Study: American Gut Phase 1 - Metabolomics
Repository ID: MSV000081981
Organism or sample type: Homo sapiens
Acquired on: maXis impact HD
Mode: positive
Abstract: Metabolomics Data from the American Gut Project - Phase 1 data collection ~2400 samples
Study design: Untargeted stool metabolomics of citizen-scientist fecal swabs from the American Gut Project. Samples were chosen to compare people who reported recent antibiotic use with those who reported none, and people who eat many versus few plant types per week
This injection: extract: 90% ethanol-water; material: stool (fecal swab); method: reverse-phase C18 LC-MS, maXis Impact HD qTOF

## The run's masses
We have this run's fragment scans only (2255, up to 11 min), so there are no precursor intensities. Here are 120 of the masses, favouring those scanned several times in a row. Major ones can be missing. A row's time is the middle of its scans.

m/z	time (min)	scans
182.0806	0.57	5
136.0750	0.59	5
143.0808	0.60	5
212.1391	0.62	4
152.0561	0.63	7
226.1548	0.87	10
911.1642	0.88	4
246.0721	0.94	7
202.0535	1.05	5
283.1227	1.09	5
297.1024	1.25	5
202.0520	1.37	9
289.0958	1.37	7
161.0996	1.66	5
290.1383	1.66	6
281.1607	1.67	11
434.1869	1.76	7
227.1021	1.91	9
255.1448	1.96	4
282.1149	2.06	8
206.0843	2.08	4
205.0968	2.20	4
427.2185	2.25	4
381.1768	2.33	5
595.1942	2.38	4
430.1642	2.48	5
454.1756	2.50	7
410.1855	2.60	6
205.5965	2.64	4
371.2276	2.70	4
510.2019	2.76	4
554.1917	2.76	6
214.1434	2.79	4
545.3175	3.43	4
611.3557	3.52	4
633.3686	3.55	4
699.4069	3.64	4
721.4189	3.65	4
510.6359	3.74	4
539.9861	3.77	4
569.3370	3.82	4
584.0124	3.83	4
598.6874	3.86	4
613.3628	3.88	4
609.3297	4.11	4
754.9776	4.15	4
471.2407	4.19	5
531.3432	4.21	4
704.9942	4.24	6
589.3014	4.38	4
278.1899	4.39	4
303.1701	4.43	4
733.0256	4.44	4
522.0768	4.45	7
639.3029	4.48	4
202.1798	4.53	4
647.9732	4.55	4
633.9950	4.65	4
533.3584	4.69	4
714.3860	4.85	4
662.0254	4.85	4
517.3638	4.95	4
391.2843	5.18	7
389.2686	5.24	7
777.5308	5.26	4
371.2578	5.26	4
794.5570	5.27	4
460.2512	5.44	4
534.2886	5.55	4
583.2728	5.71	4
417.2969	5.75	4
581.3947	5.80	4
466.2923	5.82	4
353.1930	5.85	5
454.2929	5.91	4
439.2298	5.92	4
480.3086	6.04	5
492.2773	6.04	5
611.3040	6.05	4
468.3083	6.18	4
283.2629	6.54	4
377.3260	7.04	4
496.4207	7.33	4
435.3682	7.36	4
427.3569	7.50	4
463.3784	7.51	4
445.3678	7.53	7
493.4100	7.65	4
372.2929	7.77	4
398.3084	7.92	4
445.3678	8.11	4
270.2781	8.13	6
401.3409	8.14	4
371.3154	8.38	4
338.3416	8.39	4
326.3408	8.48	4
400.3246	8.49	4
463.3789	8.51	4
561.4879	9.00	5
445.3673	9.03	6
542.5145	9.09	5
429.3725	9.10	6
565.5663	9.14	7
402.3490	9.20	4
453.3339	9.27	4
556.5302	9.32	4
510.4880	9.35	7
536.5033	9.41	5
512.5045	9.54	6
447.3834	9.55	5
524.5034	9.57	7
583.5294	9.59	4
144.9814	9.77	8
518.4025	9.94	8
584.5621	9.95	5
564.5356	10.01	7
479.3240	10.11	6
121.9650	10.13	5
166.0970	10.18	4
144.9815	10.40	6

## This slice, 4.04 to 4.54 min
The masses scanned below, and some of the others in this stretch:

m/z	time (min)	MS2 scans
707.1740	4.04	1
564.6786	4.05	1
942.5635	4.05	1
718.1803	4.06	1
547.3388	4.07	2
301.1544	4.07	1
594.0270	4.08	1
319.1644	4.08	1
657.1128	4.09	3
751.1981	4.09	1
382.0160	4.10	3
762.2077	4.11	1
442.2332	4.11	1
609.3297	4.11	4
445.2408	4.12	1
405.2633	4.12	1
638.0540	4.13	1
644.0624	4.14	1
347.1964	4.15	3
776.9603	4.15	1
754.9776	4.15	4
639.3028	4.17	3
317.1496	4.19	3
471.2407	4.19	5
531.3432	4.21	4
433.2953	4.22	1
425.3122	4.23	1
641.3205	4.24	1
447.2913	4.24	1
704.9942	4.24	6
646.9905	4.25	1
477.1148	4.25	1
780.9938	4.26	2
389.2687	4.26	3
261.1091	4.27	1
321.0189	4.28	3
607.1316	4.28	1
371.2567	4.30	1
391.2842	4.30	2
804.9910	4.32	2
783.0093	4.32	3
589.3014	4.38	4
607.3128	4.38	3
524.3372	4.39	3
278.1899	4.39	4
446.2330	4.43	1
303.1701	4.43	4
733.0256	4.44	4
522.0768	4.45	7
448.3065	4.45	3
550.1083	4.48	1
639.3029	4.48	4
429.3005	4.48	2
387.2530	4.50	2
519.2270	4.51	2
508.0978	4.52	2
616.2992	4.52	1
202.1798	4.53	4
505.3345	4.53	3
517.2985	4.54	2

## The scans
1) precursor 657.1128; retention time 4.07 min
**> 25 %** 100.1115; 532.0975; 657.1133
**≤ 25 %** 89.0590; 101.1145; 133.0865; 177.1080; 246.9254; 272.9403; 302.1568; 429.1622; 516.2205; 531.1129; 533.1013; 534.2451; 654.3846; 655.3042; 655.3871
Small ions: 133.0865 C6H13O3+, 100.1115 C6H14N+, 89.0590 C4H9O2+.

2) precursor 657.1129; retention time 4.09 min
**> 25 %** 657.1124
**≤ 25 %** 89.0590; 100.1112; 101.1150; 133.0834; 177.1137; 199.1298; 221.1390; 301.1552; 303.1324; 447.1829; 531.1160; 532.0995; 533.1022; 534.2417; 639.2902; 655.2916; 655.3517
Small ions: 100.1112 C6H14N+, 89.0590 C4H9O2+.

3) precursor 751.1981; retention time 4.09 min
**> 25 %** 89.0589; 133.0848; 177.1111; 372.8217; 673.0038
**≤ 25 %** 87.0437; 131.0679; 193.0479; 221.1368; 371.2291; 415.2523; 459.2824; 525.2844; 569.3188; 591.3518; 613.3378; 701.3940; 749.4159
Small ions: 89.0589 C4H9O2+, 87.0437 C4H7O2+.

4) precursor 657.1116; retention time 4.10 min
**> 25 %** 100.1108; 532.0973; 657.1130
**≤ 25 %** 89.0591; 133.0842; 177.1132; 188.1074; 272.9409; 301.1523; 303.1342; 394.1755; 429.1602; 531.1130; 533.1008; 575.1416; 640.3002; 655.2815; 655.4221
Small ions: 100.1108 C6H14N+, 89.0591 C4H9O2+.

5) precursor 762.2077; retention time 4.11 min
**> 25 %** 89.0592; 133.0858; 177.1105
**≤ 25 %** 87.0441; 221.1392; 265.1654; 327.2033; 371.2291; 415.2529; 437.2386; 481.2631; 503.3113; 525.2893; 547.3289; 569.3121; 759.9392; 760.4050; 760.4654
Small ions: 89.0592 C4H9O2+, 87.0441 C4H7O2+.

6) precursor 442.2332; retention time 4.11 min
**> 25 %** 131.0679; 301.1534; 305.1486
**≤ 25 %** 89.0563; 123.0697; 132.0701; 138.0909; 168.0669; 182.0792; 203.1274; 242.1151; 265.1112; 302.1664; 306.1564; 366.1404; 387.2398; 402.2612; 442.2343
Tentative composition C24H32N3O5+.
Peak formulas, by exact mass: m/z 138.0909 C8H12NO+; m/z 203.1274 C10H19O4+; m/z 242.1151 C12H18O5+•; m/z 301.1534 C17H21N2O3+; m/z 305.1486 C16H21N2O4+; m/z 442.2343 C24H32N3O5+ (precursor)

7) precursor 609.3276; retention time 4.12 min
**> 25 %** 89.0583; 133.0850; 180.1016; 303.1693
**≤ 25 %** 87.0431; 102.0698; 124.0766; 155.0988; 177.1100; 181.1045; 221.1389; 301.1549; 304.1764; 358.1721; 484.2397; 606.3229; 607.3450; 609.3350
Ion C33H45N4O7+, likely [M+H]+ of C33H44N4O7; structure open. A better scan would help confirm this.
Peak formulas, by exact mass: m/z 87.0431 C4H7O2+; m/z 180.1016 C10H14NO2+; m/z 301.1549 C17H21N2O3+; m/z 303.1693 C17H23N2O3+; m/z 304.1764 C14H26NO6+; m/z 484.2397 C26H34N3O6+

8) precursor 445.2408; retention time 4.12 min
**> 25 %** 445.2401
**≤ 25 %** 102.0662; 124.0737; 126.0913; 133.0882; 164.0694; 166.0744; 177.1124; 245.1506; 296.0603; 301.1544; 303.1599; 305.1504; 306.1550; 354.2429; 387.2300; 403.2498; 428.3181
Small ions: 126.0913 C7H12NO+.

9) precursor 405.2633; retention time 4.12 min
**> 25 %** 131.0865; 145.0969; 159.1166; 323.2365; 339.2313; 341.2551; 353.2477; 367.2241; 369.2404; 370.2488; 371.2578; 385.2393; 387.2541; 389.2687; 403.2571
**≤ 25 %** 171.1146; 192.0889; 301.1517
Ion C24H37O5+, likely [M+H]+ of C24H36O5; structure open.

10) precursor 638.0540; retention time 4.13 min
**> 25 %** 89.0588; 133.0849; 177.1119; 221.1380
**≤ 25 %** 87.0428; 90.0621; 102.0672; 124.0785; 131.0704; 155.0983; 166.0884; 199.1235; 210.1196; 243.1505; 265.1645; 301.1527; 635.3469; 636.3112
Small ions: 131.0704 C6H11O3+, 89.0588 C4H9O2+, 87.0428 C4H7O2+.

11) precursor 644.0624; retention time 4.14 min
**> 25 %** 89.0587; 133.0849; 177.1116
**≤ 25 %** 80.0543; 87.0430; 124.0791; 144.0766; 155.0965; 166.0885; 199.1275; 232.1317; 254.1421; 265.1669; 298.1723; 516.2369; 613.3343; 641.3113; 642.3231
Small ions: 89.0587 C4H9O2+, 87.0430 C4H7O2+.

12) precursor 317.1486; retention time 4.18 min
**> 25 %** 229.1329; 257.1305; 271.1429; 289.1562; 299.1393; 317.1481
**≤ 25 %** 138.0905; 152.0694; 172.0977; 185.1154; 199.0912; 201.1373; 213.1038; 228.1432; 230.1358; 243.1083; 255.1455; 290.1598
Ion C17H21N2O4+, likely [M+H]+ of C17H20N2O4; structure open. A better scan would help confirm this.
Peak formulas, by exact mass: m/z 138.0905 C8H12NO+; m/z 152.0694 C8H10NO2+; m/z 201.1373 C13H17N2+; m/z 229.1329 C14H17N2O+ (loss of C3H4O3); m/z 271.1429 C16H19N2O2+ (loss of CH2O2); m/z 299.1393 C17H19N2O3+ (loss of H2O); m/z 317.1481 C17H21N2O4+ (precursor)

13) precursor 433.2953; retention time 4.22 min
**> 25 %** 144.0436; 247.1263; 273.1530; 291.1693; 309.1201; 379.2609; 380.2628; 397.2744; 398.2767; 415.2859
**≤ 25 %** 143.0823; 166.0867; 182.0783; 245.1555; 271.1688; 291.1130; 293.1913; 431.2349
Tentative composition C26H41O5+. Some main peaks are unassigned, so the spectrum may be mixed.

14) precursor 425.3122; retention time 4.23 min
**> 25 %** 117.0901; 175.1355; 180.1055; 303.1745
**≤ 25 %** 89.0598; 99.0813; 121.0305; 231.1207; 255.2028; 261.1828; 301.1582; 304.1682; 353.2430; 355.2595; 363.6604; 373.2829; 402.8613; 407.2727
Tentative composition C21H45O8+. A better scan would help confirm this.

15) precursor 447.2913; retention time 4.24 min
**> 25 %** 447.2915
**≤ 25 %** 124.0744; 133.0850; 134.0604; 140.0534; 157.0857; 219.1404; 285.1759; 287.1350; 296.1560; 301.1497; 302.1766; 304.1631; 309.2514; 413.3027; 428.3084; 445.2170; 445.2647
Tentative composition C21H44NaO8+. Another ion of the same compound would help confirm this.

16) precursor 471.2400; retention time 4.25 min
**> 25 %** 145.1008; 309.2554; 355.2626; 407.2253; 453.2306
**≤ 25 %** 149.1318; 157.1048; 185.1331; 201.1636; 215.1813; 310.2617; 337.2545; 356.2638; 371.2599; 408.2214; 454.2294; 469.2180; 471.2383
Ion C24H39O7S+, likely [M+H]+ of C24H38O7S; structure open.
Ranked candidates for C24H38O7S [M+H]+: CC(CCC(=O)O)C1CCC2C3CCC4CC(OS(=O)(=O)O)CCC4(C)C3CC(=O)C12C (in silico), p=0.12; something else, p=0.88
Peak formulas, by exact mass: m/z 145.1008 C11H13+; m/z 149.1318 C11H17+; m/z 157.1048 C9H17S+; m/z 185.1331 C14H17+; m/z 201.1636 C15H21+; m/z 215.1813 C13H27S+; m/z 309.2554 C23H33+; m/z 337.2545 C21H37OS+; m/z 371.2599 C21H39O3S+ (loss of C3O4); m/z 407.2253 C23H35O4S+ (loss of CH2O2 + H2O); m/z 453.2306 C24H37O6S+ (loss of H2O); m/z 471.2383 C24H39O7S+ (precursor)

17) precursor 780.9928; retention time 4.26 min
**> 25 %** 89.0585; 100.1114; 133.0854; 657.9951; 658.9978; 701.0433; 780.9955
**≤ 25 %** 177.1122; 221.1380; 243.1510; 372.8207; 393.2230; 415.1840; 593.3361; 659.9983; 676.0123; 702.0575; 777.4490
Small ions: 100.1114 C6H14N+, 89.0585 C4H9O2+.

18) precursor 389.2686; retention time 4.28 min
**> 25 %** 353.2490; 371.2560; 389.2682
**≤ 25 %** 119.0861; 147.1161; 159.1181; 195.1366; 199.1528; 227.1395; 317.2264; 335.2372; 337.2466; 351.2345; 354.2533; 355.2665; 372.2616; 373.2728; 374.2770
Composition C24H37O4+; not identified further. A better scan would help confirm this.

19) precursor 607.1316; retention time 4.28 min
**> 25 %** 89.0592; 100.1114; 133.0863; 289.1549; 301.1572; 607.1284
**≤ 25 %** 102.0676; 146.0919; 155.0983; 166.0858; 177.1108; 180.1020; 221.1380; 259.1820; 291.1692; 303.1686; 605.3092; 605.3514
Small ions: 133.0863 C6H13O3+, 100.1114 C6H14N+, 89.0592 C4H9O2+.

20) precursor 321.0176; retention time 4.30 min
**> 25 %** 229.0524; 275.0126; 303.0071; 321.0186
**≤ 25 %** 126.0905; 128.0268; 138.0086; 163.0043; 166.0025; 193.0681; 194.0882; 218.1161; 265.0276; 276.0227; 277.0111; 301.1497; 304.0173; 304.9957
[M+H]+ of C15H10Cl2N2O2; best candidate, uncertain: lorazepam, O=C1Nc2ccc(Cl)cc2C(c2ccccc2Cl)=NC1O.
Ranked candidates for C15H10Cl2N2O2 [M+H]+: lorazepam, O=C1Nc2ccc(Cl)cc2C(c2ccccc2Cl)=NC1O, p=0.64; O=C1Nc2cc(Cl)ccc2C(c2ccccc2Cl)=NC1O, p=0.05; something else, p=0.31
Peak formulas, by exact mass: m/z 128.0268 C6H7ClN+; m/z 163.0043 C8H4ClN2+; m/z 229.0524 C13H10ClN2+ (loss of C2HClO2); m/z 265.0276 C13H11Cl2N2+ (loss of C2O2); m/z 275.0126 C14H9Cl2N2+ (loss of CH2O2); m/z 303.0071 C15H9Cl2N2O+ (loss of H2O); m/z 321.0186 C15H11Cl2N2O2+ (precursor)

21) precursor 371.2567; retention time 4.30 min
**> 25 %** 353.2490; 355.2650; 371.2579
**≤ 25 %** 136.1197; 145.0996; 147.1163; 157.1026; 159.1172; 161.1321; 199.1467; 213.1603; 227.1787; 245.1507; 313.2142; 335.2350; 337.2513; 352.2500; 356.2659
Composition C24H35O3+; not identified further. A better scan would help confirm this.

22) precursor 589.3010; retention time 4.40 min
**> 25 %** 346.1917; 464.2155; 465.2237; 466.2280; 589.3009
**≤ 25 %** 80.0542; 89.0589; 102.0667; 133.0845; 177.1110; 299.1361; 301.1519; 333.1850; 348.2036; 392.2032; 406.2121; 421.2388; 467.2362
Ion C33H41N4O6+, likely [M+H]+ of C33H40N4O6; structure open. Class: Tetrapyrroles and derivatives.
Ranked candidates for C33H40N4O6 [M+H]+: CC=C1C(=CC2=NC(=Cc3[nH]c(CC4NC(=O)C(CC)=C4C)c(C)c3CCC(=O)O)C(CCC(=O)O)=C2C)NC(=O)C1C (in silico), p=0.13; something else, p=0.87
Peak formulas, by exact mass: m/z 102.0667 C3H8N3O+; m/z 333.1850 C23H25O2+; m/z 348.2036 C19H28N2O4+•; m/z 406.2121 C24H28N3O3+; m/z 464.2155 C26H30N3O5+; m/z 465.2237 C28H33O6+; m/z 589.3009 C33H41N4O6+ (precursor)

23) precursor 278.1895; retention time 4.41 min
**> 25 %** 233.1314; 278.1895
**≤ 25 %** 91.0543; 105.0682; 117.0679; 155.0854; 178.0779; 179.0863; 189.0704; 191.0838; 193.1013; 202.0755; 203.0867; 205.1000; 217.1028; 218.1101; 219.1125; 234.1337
Composition C20H24N+; not identified further. A better scan would help confirm this.
Peak formulas, by exact mass: m/z 91.0543 C7H7+; m/z 155.0854 C12H11+; m/z 178.0779 C14H10+•; m/z 191.0838 C15H11+ (loss of C5H13N); m/z 193.1013 C15H13+ (loss of C5H11N); m/z 205.1000 C16H13+ (loss of C4H11N); m/z 233.1314 C18H17+ (loss of C2H7N); m/z 278.1895 C20H24N+ (precursor)

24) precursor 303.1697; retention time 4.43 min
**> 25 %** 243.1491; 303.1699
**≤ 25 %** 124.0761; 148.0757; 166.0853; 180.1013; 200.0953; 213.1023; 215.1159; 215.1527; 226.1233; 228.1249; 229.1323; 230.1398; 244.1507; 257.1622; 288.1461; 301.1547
Composition C17H23N2O3+; not identified further. Class: Tetrapyrroles and derivatives. Possibly formed in the source.
Peak formulas, by exact mass: m/z 124.0761 C7H10NO+; m/z 148.0757 C9H10NO+; m/z 166.0853 C9H12NO2+; m/z 180.1013 C10H14NO2+; m/z 213.1023 C13H13N2O+ (loss of C4H10O2); m/z 215.1159 C13H15N2O+ (loss of C4H8O2); m/z 215.1527 C14H19N2+ (loss of C3H4O3); m/z 226.1233 C15H16NO+ (loss of C2H7NO2); m/z 229.1323 C14H17N2O+ (loss of C3H6O2); m/z 243.1491 C15H19N2O+ (loss of C2H4O2); m/z 303.1699 C17H23N2O3+ (precursor)

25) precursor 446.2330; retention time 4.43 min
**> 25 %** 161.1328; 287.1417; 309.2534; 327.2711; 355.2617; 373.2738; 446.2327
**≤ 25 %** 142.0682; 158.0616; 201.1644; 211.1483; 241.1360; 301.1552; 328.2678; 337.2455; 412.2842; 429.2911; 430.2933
Small ions: 161.1328 C12H17+.

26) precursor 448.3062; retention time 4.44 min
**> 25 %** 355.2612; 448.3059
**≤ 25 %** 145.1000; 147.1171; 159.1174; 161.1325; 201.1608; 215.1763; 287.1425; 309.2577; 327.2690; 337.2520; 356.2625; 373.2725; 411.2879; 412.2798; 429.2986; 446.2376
Ion C26H42NO5+, likely [M+H]+ of C26H41NO5; structure open. Class: Steroids and steroid derivatives.
Ranked candidates for C26H41NO5 [M+H]+: CC(CCC(=O)NCC(=O)O)C1CCC2C3CCC4CC(O)CCC4(C)C3CC(=O)C12C (in silico), p=0.12; something else, p=0.88
Peak formulas, by exact mass: m/z 145.1000 C11H13+; m/z 147.1171 C11H15+; m/z 159.1174 C12H15+; m/z 161.1325 C12H17+; m/z 309.2577 C23H33+; m/z 327.2690 C23H35O+; m/z 337.2520 C24H33O+; m/z 355.2612 C24H35O2+ (loss of C2H7NO3); m/z 373.2725 C24H37O3+ (loss of C2H5NO2); m/z 448.3059 C26H42NO5+ (precursor)

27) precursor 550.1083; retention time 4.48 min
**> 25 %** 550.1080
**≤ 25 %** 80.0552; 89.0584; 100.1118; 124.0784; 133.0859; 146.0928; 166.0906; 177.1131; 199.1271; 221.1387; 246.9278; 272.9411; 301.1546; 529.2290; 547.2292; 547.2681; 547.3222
Small ions: 133.0859 C6H13O3+, 100.1118 C6H14N+, 89.0584 C4H9O2+.

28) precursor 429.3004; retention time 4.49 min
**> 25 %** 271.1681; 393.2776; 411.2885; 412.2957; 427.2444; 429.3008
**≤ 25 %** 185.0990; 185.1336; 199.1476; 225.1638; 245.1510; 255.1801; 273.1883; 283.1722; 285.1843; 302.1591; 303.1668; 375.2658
Composition C27H41O4+; not identified further.
Peak formulas, by exact mass: m/z 199.1476 C15H19+; m/z 225.1638 C17H21+; m/z 271.1681 C18H23O2+; m/z 285.1843 C19H25O2+; m/z 375.2658 C27H35O+ (loss of 3 H2O); m/z 393.2776 C27H37O2+ (loss of 2 H2O); m/z 411.2885 C27H39O3+ (loss of H2O); m/z 412.2957 C27H40O3+•; m/z 429.3008 C27H41O4+ (precursor)

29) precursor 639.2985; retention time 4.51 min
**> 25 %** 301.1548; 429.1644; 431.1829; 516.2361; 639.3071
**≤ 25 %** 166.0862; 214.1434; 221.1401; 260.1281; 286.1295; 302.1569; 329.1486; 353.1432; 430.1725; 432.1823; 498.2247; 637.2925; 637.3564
Unassigned.

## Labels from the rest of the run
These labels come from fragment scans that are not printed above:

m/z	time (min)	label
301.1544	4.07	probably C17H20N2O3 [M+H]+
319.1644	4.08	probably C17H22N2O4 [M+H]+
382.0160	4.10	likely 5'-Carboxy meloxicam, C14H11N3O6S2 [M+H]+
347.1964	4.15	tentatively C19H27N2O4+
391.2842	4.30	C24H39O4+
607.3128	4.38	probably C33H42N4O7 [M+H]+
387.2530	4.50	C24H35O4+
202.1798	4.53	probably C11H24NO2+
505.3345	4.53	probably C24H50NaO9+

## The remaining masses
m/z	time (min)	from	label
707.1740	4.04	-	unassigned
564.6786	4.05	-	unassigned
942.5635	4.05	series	likely a PEG-type polymer or detergent, in a series 44.026 Da apart in neutral mass
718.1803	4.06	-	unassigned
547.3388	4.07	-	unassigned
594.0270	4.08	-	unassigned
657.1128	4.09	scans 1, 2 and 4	unassigned
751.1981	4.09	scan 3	unassigned
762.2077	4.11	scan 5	unassigned
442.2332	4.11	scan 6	tentatively C24H32N3O5+
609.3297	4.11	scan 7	probably C33H44N4O7 [M+H]+
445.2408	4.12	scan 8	unassigned
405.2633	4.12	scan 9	probably C24H36O5 [M+H]+
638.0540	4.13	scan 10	unassigned
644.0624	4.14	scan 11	unassigned
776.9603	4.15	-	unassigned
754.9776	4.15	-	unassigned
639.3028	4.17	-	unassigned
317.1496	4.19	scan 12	probably C17H20N2O4 [M+H]+
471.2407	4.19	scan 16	probably C24H38O7S [M+H]+
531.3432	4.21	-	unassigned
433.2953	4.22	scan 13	tentatively C26H41O5+ (the spectrum may be mixed)
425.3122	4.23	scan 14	tentatively C21H45O8+
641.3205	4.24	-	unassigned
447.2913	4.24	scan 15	tentatively C21H44NaO8+
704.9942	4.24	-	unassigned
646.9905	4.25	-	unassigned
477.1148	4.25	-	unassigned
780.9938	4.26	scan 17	unassigned
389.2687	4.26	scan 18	probably C24H37O4+
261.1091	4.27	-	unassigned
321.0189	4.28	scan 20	tentatively lorazepam, C15H10Cl2N2O2 [M+H]+
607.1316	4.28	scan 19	unassigned
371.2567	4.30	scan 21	probably C24H35O3+
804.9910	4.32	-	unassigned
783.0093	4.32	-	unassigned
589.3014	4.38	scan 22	probably C33H40N4O6 [M+H]+
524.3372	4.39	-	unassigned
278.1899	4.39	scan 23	probably C20H24N+
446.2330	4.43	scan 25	unassigned
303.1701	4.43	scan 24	C17H23N2O3+
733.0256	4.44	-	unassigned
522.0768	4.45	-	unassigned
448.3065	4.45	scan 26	probably C26H41NO5 [M+H]+
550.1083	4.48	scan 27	unassigned
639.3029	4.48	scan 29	unassigned
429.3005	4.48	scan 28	C27H41O4+
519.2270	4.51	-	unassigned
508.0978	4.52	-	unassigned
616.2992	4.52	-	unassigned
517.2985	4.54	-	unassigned